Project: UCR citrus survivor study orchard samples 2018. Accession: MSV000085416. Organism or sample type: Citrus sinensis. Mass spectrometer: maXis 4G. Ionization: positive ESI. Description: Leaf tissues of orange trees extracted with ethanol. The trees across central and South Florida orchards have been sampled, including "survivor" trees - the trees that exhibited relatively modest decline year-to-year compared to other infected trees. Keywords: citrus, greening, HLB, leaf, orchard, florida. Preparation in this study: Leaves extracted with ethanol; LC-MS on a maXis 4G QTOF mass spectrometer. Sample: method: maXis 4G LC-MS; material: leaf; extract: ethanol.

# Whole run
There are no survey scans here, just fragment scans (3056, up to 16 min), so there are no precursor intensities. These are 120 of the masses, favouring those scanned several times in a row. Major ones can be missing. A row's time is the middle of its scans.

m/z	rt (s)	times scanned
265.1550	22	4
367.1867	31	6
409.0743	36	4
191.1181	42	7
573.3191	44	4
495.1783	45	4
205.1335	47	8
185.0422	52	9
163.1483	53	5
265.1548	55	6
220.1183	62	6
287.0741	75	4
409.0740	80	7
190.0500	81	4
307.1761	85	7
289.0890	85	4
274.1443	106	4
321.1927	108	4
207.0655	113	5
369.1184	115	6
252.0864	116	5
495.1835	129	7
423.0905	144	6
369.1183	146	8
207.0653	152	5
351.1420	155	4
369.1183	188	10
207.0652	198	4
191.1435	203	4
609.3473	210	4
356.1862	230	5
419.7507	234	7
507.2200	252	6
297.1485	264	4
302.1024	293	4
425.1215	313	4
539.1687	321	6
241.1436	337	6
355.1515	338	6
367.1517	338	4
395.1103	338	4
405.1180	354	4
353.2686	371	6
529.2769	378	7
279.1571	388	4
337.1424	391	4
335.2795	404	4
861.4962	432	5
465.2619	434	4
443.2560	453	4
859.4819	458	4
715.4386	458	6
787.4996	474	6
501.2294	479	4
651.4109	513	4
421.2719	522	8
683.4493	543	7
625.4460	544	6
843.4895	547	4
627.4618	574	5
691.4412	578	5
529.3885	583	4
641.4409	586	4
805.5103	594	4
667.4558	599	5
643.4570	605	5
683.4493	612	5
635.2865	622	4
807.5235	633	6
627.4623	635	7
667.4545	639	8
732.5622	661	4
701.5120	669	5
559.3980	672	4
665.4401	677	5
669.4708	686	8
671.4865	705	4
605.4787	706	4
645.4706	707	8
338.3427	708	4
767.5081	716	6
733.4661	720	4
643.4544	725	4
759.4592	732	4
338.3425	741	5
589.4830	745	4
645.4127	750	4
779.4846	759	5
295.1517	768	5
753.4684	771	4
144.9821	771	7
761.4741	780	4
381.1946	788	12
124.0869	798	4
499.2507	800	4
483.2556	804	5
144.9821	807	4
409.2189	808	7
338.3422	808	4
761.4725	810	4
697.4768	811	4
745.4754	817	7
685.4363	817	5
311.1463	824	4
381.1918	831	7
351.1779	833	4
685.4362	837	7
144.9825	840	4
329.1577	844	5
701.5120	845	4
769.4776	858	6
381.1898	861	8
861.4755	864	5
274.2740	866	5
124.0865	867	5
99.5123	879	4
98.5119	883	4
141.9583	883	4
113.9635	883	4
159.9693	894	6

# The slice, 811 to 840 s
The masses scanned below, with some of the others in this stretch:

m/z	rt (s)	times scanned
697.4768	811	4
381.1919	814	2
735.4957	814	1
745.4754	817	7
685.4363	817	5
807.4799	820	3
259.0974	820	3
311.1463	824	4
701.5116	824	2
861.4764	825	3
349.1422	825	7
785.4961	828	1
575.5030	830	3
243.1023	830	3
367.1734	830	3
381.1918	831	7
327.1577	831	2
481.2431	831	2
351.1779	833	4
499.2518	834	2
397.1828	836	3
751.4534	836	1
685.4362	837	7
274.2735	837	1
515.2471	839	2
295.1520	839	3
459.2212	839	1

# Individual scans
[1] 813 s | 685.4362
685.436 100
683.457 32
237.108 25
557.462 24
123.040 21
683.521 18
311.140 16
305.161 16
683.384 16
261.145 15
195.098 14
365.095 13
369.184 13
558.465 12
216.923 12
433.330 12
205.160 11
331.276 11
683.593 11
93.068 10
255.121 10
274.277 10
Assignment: The ion is C42H63NaO4P+. Another ion of the same compound would help confirm this.

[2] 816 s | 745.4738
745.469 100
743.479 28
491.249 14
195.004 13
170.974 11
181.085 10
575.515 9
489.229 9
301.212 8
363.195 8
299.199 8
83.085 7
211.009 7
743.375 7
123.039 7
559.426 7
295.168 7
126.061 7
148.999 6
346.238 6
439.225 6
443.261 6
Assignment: Fragments with one fitting formula: 83.085 C6H11+.

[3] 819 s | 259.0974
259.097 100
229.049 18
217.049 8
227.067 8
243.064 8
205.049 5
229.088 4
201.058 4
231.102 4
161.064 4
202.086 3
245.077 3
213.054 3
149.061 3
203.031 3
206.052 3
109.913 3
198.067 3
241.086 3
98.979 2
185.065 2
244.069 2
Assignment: The ion is C15H15O4+.

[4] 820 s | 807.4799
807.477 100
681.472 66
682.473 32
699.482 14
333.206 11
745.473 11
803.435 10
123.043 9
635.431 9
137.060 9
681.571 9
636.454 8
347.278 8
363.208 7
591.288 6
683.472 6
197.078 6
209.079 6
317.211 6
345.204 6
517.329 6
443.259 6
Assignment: Fragments with one fitting formula: 137.060 C8H9O2+.

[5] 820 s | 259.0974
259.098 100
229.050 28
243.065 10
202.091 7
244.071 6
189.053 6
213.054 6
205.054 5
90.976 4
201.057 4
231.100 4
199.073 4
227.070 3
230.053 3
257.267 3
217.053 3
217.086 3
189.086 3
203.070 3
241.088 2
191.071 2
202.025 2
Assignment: Precursor loses CH4O to 227.070, C2H2O to 217.086. Tentative formulas, best first: C15H15O4+, score 0.48. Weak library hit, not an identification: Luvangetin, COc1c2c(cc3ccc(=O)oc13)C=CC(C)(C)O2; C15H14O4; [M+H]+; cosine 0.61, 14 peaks.

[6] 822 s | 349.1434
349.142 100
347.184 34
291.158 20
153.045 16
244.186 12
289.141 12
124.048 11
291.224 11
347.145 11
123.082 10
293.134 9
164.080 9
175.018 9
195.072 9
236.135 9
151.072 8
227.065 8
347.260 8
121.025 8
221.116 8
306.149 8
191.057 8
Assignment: Tentative composition C20H22NaO4+. Another ion of the same compound would help confirm this.

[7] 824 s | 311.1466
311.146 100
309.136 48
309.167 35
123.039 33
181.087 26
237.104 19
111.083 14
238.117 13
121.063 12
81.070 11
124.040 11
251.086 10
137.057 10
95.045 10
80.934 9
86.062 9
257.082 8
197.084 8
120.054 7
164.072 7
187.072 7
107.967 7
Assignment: Tentative composition C14H24NaO6+. A better scan would help confirm this.

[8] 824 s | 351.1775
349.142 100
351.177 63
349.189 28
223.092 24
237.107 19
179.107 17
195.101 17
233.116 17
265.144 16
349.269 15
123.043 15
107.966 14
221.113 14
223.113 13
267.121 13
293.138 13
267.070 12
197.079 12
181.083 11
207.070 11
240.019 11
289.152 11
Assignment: Tentative composition C17H28NaO6+. The call may need more than this one scan.

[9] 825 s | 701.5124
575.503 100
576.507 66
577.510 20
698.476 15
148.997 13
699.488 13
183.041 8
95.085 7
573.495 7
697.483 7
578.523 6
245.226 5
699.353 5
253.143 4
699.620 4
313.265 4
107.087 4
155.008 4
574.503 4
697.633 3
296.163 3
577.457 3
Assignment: [M+H]+ of C39H73O8P; probably 1-palmitoyl-2-linoleoyl-glycero-3-phosphoethanol, CCCCCC=CCC=CCCCCCCCC(=O)OC(COC(=O)CCCCCCCCCCCCCCC)COP(=O)(O)OCC or a near isomer.

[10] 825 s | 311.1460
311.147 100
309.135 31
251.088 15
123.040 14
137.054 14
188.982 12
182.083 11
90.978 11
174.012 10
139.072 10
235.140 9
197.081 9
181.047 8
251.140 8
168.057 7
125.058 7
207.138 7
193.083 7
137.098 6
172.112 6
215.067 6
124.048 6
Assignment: Tentative composition C14H24NaO6+. A better scan would help confirm this.

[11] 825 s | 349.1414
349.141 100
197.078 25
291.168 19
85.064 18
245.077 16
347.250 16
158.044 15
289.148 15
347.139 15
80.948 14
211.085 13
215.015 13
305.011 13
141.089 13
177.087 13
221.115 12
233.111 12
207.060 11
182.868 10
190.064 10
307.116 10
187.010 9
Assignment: The ion is C20H22NaO4+. Another ion of the same compound would help confirm this.

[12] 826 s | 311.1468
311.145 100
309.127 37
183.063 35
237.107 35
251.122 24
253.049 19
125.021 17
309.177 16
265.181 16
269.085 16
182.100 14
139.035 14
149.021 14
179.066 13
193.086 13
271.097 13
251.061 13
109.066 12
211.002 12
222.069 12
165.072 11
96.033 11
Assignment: Tentative composition C14H24NaO6+. Much of the strong signal is not assigned to this ion.

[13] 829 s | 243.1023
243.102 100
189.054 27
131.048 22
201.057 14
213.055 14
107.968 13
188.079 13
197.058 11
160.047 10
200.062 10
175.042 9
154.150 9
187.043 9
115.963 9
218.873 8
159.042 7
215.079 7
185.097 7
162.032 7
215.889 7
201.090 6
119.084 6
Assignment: The ion is C15H15O3+.

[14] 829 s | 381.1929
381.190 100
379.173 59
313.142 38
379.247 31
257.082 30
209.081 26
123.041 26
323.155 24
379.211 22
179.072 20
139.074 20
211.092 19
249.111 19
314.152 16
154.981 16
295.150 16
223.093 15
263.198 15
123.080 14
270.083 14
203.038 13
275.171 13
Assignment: Tentative composition C20H29O7+. A better scan would help confirm this. Much of the strong signal is not assigned to this ion.

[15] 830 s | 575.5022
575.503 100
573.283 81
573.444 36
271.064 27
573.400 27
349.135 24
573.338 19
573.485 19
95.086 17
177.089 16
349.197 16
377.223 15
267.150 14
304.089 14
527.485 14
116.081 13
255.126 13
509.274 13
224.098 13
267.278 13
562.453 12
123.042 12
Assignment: Fragments with one fitting formula: 116.081 C4H10N3O+, 95.086 C7H11+.

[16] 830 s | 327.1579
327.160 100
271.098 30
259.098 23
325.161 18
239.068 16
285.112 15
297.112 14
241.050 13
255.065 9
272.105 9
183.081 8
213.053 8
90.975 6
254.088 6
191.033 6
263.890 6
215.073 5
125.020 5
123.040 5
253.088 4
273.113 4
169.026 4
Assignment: The ion is C20H23O4+. A better scan would help confirm this.

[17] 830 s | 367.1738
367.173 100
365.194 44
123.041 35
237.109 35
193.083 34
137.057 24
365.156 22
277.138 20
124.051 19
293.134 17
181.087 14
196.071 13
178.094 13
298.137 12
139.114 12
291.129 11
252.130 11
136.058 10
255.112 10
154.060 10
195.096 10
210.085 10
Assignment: Tentative composition C19H27O7+. A better scan would help confirm this. Much of the strong signal is not assigned to this ion.

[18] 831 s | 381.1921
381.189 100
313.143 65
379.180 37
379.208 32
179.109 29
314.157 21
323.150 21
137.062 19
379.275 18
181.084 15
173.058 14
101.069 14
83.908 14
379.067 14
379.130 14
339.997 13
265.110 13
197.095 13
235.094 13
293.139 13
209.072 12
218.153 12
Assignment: Tentative composition C20H29O7+. A better scan would help confirm this. Much of the strong signal is not assigned to this ion.

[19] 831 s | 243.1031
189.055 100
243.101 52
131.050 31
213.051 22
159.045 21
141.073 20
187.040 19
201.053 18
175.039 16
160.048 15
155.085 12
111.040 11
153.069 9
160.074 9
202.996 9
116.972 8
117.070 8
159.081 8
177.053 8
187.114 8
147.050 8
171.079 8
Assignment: The ion is C15H15O3+. A better scan would help confirm this.
Fragment ions:
m/z 243.101 C15H15O3+ precursor
m/z 189.055 C11H9O3+ loss of C4H6
m/z 187.040 C11H7O3+ loss of C4H8
m/z 175.039 C10H7O3+ loss of C5H8
m/z 159.081 C11H11O+ loss of C4H4O2
m/z 155.085 C12H11+ loss of C3H4O3
m/z 153.069 C12H9+ loss of C3H6O3
m/z 131.050 C9H7O+
m/z 117.070 C9H9+
Candidates for C15H16O4 [M+H-H2O]+, with the chance of each:
Auraptenol, C=C(C)C(O)Cc1c(OC)ccc2ccc(=O)oc12: 15%
other: 85%

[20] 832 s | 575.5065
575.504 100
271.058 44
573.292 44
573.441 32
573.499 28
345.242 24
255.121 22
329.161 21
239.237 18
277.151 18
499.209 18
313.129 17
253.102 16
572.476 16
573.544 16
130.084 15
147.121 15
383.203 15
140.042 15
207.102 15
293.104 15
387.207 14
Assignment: Unknown.

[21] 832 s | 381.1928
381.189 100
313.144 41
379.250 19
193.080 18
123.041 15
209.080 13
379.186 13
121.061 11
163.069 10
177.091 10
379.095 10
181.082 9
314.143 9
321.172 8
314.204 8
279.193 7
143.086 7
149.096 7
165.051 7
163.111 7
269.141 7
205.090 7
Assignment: Tentative composition C20H29O7+. A better scan would help confirm this.

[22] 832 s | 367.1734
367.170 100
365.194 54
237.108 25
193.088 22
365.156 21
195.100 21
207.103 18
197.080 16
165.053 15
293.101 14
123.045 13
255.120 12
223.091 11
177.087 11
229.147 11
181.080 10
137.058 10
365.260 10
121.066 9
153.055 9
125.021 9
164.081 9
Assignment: Fragments with one fitting formula: 153.055 C8H9O3+, 123.045 C7H7O2+.

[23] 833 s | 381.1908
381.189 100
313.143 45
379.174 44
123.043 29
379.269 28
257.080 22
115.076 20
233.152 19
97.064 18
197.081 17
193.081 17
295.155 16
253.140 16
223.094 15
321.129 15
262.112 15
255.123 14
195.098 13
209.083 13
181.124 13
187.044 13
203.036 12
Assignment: Tentative composition C20H29O7+.

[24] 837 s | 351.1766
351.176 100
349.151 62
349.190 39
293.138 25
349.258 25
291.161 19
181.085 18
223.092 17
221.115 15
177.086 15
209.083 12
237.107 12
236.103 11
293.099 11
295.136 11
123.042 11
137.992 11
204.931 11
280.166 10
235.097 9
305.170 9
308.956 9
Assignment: Precursor loses CH2O2 to 305.170.

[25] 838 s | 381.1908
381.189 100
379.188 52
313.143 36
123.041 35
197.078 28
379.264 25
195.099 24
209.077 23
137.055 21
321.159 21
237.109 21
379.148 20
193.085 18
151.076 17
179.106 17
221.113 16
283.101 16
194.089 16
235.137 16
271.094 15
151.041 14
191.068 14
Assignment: Tentative composition C20H29O7+. A better scan would help confirm this. Much of the strong signal is not assigned to this ion.

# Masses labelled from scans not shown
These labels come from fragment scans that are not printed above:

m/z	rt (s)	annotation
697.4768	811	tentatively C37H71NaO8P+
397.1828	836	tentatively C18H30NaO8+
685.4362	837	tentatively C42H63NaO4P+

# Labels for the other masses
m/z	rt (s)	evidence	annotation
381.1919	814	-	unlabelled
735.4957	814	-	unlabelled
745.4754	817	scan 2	unlabelled
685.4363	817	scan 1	probably C42H63NaO4P+
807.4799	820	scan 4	unlabelled
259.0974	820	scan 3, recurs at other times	probably C15H15O4+ (perhaps background, or a peak's tail)
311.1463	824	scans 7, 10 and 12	tentatively C14H24NaO6+
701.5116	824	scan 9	likely 1-palmitoyl-2-linoleoyl-glycero-3-phosphoethanol or an isomer, C39H73O8P [M+H]+
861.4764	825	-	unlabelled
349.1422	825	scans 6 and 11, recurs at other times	tentatively C20H22NaO4+ (perhaps background, or a peak's tail)
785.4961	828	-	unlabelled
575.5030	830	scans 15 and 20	unlabelled
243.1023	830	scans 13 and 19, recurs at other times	probably C15H15O3+ (perhaps background, or a peak's tail)
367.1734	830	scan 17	tentatively C19H27O7+ (the spectrum may be mixed)
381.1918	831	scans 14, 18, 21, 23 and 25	tentatively C20H29O7+ (the spectrum may be mixed)
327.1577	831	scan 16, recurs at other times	probably C20H23O4+ (perhaps background, or a peak's tail)
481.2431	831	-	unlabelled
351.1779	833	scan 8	tentatively C17H28NaO6+
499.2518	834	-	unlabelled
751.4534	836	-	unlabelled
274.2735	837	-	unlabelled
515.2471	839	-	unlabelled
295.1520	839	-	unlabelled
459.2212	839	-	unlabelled